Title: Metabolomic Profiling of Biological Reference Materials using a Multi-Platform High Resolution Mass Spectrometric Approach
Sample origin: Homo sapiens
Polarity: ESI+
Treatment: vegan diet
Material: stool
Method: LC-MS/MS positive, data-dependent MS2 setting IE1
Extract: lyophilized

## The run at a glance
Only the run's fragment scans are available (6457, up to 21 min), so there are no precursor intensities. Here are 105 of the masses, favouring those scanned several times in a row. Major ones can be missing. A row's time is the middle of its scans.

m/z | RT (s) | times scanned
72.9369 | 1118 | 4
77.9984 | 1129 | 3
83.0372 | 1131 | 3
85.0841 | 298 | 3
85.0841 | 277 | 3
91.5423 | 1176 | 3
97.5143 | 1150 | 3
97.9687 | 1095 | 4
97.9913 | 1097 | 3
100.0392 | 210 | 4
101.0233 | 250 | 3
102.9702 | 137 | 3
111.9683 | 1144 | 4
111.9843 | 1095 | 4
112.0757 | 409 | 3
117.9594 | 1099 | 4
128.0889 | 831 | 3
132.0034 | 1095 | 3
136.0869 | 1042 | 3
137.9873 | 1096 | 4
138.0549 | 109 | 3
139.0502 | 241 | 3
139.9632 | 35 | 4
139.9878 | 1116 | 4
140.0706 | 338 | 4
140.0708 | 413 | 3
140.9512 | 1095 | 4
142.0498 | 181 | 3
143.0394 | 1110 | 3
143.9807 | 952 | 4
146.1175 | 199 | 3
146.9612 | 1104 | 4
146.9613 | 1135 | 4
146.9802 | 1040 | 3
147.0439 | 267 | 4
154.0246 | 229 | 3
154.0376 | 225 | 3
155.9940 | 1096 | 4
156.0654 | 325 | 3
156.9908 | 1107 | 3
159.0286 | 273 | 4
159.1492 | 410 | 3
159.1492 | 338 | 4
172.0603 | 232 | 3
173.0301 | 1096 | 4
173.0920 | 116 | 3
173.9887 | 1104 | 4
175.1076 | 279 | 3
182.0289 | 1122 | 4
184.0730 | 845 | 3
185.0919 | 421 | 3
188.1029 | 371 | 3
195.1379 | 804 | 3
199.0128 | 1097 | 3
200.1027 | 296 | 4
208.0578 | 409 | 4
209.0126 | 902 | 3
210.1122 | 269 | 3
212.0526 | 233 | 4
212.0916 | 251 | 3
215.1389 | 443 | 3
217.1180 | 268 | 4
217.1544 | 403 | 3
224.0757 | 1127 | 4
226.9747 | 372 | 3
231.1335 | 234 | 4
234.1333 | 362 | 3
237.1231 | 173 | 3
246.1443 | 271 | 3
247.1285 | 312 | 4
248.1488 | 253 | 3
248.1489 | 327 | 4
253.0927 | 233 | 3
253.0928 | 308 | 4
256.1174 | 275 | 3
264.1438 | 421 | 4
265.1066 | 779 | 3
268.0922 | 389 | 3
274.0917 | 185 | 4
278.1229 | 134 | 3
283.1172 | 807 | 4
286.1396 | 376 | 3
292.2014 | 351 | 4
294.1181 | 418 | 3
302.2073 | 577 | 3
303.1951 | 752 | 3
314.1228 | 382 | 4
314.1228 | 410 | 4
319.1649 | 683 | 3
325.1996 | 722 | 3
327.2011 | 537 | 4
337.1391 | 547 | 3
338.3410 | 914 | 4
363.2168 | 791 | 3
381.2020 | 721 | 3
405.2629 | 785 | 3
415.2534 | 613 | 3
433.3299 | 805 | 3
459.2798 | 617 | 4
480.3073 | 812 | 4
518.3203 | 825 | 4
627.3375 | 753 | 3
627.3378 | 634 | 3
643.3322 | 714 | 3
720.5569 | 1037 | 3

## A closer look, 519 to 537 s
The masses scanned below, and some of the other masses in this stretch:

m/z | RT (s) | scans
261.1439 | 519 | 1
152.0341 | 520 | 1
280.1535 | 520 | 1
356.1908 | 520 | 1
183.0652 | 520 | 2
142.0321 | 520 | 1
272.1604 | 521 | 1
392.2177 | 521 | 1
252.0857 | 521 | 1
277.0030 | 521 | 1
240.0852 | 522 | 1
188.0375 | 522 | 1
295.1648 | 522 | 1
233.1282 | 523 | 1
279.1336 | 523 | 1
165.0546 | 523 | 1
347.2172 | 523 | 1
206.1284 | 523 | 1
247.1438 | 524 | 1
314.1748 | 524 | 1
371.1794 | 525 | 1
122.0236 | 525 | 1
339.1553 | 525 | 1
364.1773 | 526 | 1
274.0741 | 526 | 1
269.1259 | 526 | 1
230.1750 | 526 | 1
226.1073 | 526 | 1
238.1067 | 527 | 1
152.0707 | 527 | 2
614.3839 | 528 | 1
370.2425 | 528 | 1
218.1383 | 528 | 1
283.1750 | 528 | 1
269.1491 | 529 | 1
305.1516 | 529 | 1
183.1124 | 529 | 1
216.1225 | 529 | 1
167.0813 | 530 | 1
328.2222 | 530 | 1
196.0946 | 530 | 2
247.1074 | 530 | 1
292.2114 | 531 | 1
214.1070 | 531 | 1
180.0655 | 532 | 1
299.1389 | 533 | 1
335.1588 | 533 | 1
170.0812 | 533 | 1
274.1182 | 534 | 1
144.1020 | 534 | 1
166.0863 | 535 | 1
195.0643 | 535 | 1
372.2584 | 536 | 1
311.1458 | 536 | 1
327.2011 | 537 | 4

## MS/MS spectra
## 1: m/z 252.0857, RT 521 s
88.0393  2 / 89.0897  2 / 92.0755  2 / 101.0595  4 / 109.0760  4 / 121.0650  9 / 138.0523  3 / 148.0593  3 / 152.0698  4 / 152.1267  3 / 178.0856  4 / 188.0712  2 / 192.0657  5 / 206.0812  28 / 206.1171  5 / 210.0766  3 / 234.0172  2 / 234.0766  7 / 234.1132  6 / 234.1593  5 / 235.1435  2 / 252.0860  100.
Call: Ion formula probably C12H14NO5+. A better scan would help confirm this. (p = 0.59).
Fragment ions:
252.0860 C12H14NO5+ precursor
234.0766 C12H12NO4+ (H2O lost)
210.0766 C10H12NO4+ (C2H2O lost)
206.0812 C11H12NO3+ (CH2O2 lost)
192.0657 C10H10NO3+ (C2H4O2 lost)
188.0712 C11H10NO2+ (CH2O2 + H2O lost)
178.0856 C10H12NO2+ (C2H2O3 lost)
152.0698 C8H10NO2+
121.0650 C8H9O+
101.0595 C5H9O2+
88.0393 C3H6NO2+

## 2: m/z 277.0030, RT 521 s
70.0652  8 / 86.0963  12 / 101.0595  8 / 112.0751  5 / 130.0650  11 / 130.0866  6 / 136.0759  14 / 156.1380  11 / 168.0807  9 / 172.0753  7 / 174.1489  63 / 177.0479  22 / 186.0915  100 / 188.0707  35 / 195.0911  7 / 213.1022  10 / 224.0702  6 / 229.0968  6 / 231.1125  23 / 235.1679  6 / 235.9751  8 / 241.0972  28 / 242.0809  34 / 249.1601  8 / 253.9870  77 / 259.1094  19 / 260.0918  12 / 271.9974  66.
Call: Low-mass fragments fit 70.0652 C4H8N+.

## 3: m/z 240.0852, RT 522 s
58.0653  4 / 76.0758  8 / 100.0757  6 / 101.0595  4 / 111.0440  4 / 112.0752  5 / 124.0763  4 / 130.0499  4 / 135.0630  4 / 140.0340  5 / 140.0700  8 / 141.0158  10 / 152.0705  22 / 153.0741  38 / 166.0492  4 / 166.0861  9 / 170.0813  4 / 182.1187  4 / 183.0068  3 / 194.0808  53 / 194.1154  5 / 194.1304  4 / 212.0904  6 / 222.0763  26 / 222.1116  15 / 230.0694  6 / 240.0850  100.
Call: Losses from the precursor: CO to 212.0904, CH2O2 to 194.0808, C2H2O3 to 166.0861. Low-mass fragments fit 170.0813 C8H12NO3+, 152.0705 C8H10NO2+, 140.0340 C6H6NO3+, 130.0499 C5H8NO3+, 111.0440 C6H7O2+, 101.0595 C5H9O2+, 100.0757 C5H10NO+, 76.0758 C3H10NO+, 58.0653 C3H8N+.

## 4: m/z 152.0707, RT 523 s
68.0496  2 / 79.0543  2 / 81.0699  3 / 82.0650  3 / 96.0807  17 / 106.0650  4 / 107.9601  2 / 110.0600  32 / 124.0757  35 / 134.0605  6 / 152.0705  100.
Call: The ion is C8H10NO2+. (p = 1.00).
Fragment ions:
152.0705 C8H10NO2+ precursor
134.0605 C8H8NO+ (H2O lost)
124.0757 C7H10NO+ (CO lost)
110.0600 C6H8NO+ (C2H2O lost)
106.0650 C7H8N+ (CH2O2 lost)
96.0807 C6H10N+ (C2O2 lost)
82.0650 C5H8N+ (C3H2O2 lost)
81.0699 C6H9+ (C2HNO2 lost)
79.0543 C6H7+ (C2H3NO2 lost)
68.0496 C4H6N+ (C4H4O2 lost)

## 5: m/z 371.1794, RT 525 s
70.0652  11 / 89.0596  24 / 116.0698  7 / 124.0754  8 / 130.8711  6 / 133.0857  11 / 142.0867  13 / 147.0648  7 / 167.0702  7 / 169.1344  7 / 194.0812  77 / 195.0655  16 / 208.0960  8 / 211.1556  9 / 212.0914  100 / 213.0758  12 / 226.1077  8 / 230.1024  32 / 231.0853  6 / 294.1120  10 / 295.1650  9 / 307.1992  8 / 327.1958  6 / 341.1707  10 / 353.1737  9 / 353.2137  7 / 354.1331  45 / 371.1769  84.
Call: Low-mass fragments fit 142.0867 C7H12NO2+, 133.0857 C6H13O3+, 124.0754 C7H10NO+, 89.0596 C4H9O2+, 70.0652 C4H8N+. Often a marker: 89.0596 (polyethylene glycol unit); isomers are possible.

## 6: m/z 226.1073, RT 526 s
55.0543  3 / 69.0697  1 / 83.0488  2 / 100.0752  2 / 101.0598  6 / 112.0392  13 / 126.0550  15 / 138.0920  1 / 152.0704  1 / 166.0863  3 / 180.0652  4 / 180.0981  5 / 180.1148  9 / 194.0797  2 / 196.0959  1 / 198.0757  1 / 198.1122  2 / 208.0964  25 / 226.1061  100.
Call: Likely formula C11H15NO4 ([M+H]+, ion C11H16NO4+). (p = 0.84).
Fragment ions:
226.1061 C11H16NO4+ precursor
208.0964 C11H14NO3+ (H2O lost)
198.1122 C10H16NO3+ (CO lost)
198.0757 C9H12NO4+ (C2H4 lost)
196.0959 C10H14NO3+ (CH2O lost)
180.0652 C9H10NO3+ (C2H6O lost)
166.0863 C9H12NO2+ (C2H4O2 lost)
152.0704 C8H10NO2+ (C3H6O2 lost)
138.0920 C8H12NO+ (C3H4O3 lost)
126.0550 C6H8NO2+
112.0392 C5H6NO2+
101.0598 C5H9O2+
100.0752 C5H10NO+
83.0488 C5H7O+
69.0697 C5H9+
55.0543 C4H7+

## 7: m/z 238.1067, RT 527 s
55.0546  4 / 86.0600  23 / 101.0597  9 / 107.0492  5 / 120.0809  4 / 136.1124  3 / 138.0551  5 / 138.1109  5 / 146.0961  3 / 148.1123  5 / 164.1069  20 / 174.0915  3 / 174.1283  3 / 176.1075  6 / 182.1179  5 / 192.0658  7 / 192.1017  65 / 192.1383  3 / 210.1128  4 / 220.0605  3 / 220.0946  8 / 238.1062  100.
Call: Likely formula C12H15NO4 ([M+H]+, ion C12H16NO4+). (p = 0.84).
Fragment ions:
238.1062 C12H16NO4+ precursor
210.1128 C11H16NO3+ (CO lost)
192.1017 C11H14NO2+ (CH2O2 lost)
192.0658 C10H10NO3+ (C2H6O lost)
182.1179 C10H16NO2+ (C2O2 lost)
176.1075 C11H14NO+ (CH2O3 lost)
174.0915 C11H12NO+ (CH2O2 + H2O lost)
164.1069 C10H14NO+ (C2H2O3 lost)
148.1123 C10H14N+ (C2H2O4 lost)
146.0961 C10H12N+ (C2H4O4 lost)
138.0551 C7H8NO2+
136.1124 C9H14N+
120.0809 C8H10N+
107.0492 C7H7O+
101.0597 C5H9O2+
86.0600 C4H8NO+
55.0546 C4H7+

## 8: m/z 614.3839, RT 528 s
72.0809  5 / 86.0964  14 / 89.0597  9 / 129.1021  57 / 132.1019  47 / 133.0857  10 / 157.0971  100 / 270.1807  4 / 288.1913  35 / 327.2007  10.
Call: Low-mass fragments fit 157.0971 C7H13N2O2+, 133.0857 C6H13O3+, 132.1019 C6H14NO2+, 129.1021 C6H13N2O+, 89.0597 C4H9O2+, 86.0964 C5H12N+.

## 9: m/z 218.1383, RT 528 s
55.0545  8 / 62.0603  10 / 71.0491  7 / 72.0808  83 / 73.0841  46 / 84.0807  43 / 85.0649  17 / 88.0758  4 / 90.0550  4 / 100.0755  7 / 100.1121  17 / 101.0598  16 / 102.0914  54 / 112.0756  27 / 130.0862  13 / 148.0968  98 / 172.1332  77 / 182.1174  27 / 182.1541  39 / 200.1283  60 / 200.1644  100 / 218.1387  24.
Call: The ion is C10H20NO4+. (p = 1.00). Class: Carboxylic acids and derivatives.
Fragment ions:
218.1387 C10H20NO4+ precursor
200.1283 C10H18NO3+ (H2O lost)
182.1174 C10H16NO2+ (2 H2O lost)
172.1332 C9H18NO2+ (CH2O2 lost)
148.0968 C6H14NO3+ (C4H6O lost)
130.0862 C6H12NO2+ (C4H8O2 lost)
112.0756 C6H10NO+
102.0914 C5H12NO+
101.0598 C5H9O2+
100.1121 C6H14N+
100.0755 C5H10NO+
90.0550 C3H8NO2+
88.0758 C4H10NO+
85.0649 C5H9O+
84.0807 C5H10N+
72.0808 C4H10N+
71.0491 C4H7O+
62.0603 C2H8NO+
55.0545 C4H7+

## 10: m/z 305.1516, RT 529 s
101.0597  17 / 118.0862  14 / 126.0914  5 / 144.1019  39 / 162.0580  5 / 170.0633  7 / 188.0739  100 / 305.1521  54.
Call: Ion formula probably C13H25N2O4S+. A better scan would help confirm this. (p = 0.69).
Fragment ions:
305.1521 C13H25N2O4S+ precursor
188.0739 C8H14NO2S+
170.0633 C8H12NOS+
162.0580 C6H12NO2S+
144.1019 C7H14NO2+
126.0914 C7H12NO+
118.0862 C5H12NO2+
101.0597 C5H9O2+

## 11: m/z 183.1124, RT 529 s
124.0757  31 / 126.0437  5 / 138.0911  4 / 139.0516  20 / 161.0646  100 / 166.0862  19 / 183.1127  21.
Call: Ion formula probably C9H15N2O2+.

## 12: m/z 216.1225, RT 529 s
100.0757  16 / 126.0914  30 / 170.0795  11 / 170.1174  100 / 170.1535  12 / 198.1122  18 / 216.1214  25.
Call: Likely formula C10H17NO4 ([M+H]+, ion C10H18NO4+). (p = 0.89).
Fragment ions:
216.1214 C10H18NO4+ precursor
198.1122 C10H16NO3+ (H2O lost)
170.1174 C9H16NO2+ (CH2O2 lost)
126.0914 C7H12NO+ (C3H6O3 lost)
100.0757 C5H10NO+

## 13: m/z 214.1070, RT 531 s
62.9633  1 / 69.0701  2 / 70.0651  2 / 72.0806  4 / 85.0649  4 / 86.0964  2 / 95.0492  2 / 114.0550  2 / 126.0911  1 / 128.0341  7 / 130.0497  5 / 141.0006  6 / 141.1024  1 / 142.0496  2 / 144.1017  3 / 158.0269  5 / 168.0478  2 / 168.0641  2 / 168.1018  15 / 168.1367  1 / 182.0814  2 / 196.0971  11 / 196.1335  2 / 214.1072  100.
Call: The ion is C10H16NO4+. (p = 0.99).
Fragment ions:
214.1072 C10H16NO4+ precursor
196.0971 C10H14NO3+ (H2O lost)
182.0814 C9H12NO3+ (CH4O lost)
168.1018 C9H14NO2+ (CH2O2 lost)
144.1017 C7H14NO2+ (C3H2O2 lost)
142.0496 C6H8NO3+ (C4H8O lost)
130.0497 C5H8NO3+ (C5H8O lost)
128.0341 C5H6NO3+ (C5H10O lost)
126.0911 C7H12NO+ (C3H4O3 lost)
114.0550 C5H8NO2+
95.0492 C6H7O+
86.0964 C5H12N+
85.0649 C5H9O+
72.0806 C4H10N+
70.0651 C4H8N+
69.0701 C5H9+

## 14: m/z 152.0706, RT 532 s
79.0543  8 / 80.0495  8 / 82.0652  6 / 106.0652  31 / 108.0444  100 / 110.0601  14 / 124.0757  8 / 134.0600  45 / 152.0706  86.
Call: The ion is C8H10NO2+. May be an in-source fragment. (p = 1.00).
Fragment ions:
152.0706 C8H10NO2+ precursor
134.0600 C8H8NO+ (H2O lost)
124.0757 C7H10NO+ (CO lost)
110.0601 C6H8NO+ (C2H2O lost)
108.0444 C6H6NO+ (C2H4O lost)
106.0652 C7H8N+ (CH2O2 lost)
82.0652 C5H8N+ (C3H2O2 lost)
80.0495 C5H6N+ (C3H4O2 lost)
79.0543 C6H7+ (C2H3NO2 lost)

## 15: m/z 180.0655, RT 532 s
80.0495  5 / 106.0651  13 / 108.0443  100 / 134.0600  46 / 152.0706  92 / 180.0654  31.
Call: The ion is C9H10NO3+. (p = 1.00).
Possible structures (probability):
2-[2-formyl-5-(hydroxymethyl)pyrrol-1-yl]propanoic acid, CC(C(=O)O)n1c(C=O)ccc1CO as [M+H-H2O]+ (in silico) (0.17)
CC1C(=O)OCc2ccc(C=O)n21 as [M+H]+ (0.04)
other (0.79)
Fragment ions:
180.0654 C9H10NO3+ precursor
152.0706 C8H10NO2+ (CO lost)
134.0600 C8H8NO+ (CH2O2 lost)
108.0443 C6H6NO+ (C3H4O2 lost)
106.0651 C7H8N+ (C2H2O3 lost)
80.0495 C5H6N+

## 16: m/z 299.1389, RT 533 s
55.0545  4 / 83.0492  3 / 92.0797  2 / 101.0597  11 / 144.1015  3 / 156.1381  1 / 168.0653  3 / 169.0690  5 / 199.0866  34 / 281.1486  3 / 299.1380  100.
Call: Candidate ion formulas, none certain: C17H19N2O3+, score 0.73. If right, neutral C17H18N2O3, [M+H]+. Assuming C17H19N2O3+: peaks explained: 199.0866 C12H11N2O+, 168.0653 C8H10NO3+, 144.1015 C7H14NO2+, 101.0597 C5H9O2+, 83.0492 C5H7O+, 55.0545 C4H7+.

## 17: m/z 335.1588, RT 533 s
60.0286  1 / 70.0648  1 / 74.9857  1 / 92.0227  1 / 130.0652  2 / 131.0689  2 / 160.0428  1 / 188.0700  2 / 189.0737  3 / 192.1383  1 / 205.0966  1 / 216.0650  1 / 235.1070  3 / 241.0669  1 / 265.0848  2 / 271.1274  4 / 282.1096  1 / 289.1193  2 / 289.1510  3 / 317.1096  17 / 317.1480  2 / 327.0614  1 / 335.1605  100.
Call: Losses from the precursor: H2O to 317.1480. Low-mass fragments fit 130.0652 C9H8N+, 70.0648 C4H8N+.

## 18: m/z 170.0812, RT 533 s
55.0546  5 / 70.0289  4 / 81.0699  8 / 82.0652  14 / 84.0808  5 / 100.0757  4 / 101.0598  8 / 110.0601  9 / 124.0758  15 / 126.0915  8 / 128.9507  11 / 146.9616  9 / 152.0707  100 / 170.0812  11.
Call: Likely formula C8H11NO3 ([M+H]+, ion C8H12NO3+). (p = 0.81).
Fragment ions:
170.0812 C8H12NO3+ precursor
152.0707 C8H10NO2+ (H2O lost)
126.0915 C7H12NO+ (CO2 lost)
124.0758 C7H10NO+ (CH2O2 lost)
110.0601 C6H8NO+ (C2H4O2 lost)
101.0598 C5H9O2+ (C3H3NO lost)
100.0757 C5H10NO+ (C3H2O2 lost)
84.0808 C5H10N+ (C3H2O3 lost)
82.0652 C5H8N+ (C3H4O3 lost)
81.0699 C6H9+ (C2H3NO3 lost)
70.0289 C3H4NO+
55.0546 C4H7+

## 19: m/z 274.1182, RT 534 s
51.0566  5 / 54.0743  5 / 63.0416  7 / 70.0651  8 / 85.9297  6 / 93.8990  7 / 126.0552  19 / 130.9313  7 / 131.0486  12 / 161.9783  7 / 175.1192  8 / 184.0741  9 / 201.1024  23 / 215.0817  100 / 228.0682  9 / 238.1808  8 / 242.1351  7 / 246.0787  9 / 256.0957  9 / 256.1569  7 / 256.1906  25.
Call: Low-mass fragments fit 126.0552 C6H8NO2+, 70.0651 C4H8N+. Candidate ion formulas, none certain: C14H16N3O3+, score 0.26.

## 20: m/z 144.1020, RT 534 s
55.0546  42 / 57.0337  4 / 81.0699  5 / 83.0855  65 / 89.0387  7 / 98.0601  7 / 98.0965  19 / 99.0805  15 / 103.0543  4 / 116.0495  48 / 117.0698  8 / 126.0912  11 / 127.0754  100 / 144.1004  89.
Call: The ion is C7H14NO2+. (p = 0.95).
Fragment ions:
144.1004 C7H14NO2+ precursor
127.0754 C7H11O2+ (NH3 lost)
126.0912 C7H12NO+ (H2O lost)
99.0805 C6H11O+ (CH3NO lost)
98.0965 C6H12N+ (CH2O2 lost)
98.0601 C5H8NO+ (C2H6O lost)
83.0855 C6H11+ (CH3NO2 lost)
81.0699 C6H9+ (CH5NO2 lost)
57.0337 C3H5O+ (C4H9NO lost)
55.0546 C4H7+ (C3H7NO2 lost)

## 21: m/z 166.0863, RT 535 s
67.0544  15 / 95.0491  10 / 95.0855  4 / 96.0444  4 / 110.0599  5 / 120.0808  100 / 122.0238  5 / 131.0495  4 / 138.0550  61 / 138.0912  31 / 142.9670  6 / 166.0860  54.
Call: The ion is C9H12NO2+. (p = 1.00).
Fragment ions:
166.0860 C9H12NO2+ precursor
138.0912 C8H12NO+ (CO lost)
138.0550 C7H8NO2+ (C2H4 lost)
131.0495 C9H7O+ (H2O + NH3 lost)
122.0238 C6H4NO2+ (C3H8 lost)
120.0808 C8H10N+ (CH2O2 lost)
110.0599 C6H8NO+ (C3H4O lost)
96.0444 C5H6NO+ (C4H6O lost)
95.0855 C7H11+ (C2HNO2 lost)
95.0491 C6H7O+ (C3H5NO lost)
67.0544 C5H7+ (C4H5NO2 lost)

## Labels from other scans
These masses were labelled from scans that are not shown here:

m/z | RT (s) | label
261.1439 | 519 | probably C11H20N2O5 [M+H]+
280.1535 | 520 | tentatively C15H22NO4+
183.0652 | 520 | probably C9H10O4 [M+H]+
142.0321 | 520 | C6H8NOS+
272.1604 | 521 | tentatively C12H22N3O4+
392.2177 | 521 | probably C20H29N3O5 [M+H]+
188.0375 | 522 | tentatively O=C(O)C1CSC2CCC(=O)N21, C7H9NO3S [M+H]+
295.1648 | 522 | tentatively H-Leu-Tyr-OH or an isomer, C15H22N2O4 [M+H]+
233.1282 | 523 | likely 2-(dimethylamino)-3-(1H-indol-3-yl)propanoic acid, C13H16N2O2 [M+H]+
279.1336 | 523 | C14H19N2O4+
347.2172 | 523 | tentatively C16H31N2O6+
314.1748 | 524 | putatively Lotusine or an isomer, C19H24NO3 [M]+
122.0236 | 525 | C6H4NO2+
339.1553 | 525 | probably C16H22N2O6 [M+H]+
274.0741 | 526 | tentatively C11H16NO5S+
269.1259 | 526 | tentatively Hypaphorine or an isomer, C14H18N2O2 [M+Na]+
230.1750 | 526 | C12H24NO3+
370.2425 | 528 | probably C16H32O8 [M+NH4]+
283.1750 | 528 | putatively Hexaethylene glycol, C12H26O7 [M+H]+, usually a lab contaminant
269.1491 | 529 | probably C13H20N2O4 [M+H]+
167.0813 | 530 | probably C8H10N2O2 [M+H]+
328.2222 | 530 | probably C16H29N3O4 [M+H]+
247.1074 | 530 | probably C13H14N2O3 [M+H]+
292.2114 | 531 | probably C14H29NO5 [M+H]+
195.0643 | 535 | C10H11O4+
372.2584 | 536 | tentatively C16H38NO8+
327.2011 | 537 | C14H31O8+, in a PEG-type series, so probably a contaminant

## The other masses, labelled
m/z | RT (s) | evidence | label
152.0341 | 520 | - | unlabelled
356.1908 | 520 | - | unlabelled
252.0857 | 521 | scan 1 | tentatively C12H14NO5+
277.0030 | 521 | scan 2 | unlabelled
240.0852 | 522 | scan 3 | unlabelled
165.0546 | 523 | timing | probably [M+H-H2O]+ of the molecule that gives 183.0652 (C9H10O4)
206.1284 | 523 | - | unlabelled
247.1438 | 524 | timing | probably [M+H]+ of the molecule that gives 269.1259 (tentatively Hypaphorine or an isomer)
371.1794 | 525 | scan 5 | unlabelled
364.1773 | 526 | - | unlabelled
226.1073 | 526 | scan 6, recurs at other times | probably C11H15NO4 [M+H]+ (perhaps background, or a peak's tail)
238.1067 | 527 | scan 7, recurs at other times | probably C12H15NO4 [M+H]+ (perhaps background, or a peak's tail)
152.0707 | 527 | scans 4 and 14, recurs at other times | C8H10NO2+ (perhaps background, or a peak's tail)
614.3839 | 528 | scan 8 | unlabelled
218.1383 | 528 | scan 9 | C10H20NO4+
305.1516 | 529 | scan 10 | tentatively C13H25N2O4S+
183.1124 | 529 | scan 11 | tentatively C9H15N2O2+
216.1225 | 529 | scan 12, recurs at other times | probably C10H17NO4 [M+H]+ (perhaps background, or a peak's tail)
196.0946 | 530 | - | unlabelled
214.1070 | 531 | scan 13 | C10H16NO4+
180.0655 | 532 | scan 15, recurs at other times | C9H10NO3+ (perhaps background, or a peak's tail)
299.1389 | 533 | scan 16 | unlabelled
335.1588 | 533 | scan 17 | unlabelled
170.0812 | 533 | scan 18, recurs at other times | probably C8H11NO3 [M+H]+ (perhaps background, or a peak's tail)
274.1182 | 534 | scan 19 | unlabelled
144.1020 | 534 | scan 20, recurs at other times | C7H14NO2+ (perhaps background, or a peak's tail)
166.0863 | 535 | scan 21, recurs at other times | C9H12NO2+ (perhaps background, or a peak's tail)
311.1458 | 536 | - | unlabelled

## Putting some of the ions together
- At 520 s, 2 masses probably come from one molecule, C9H10O4: 183.0652 [M+H]+ and 165.0546 [M+H-H2O]+.
- At 526 s, 2 masses probably come from one molecule, tentatively Hypaphorine or an isomer (C14H18N2O2): 269.1259 [M+Na]+ and 247.1438 [M+H]+.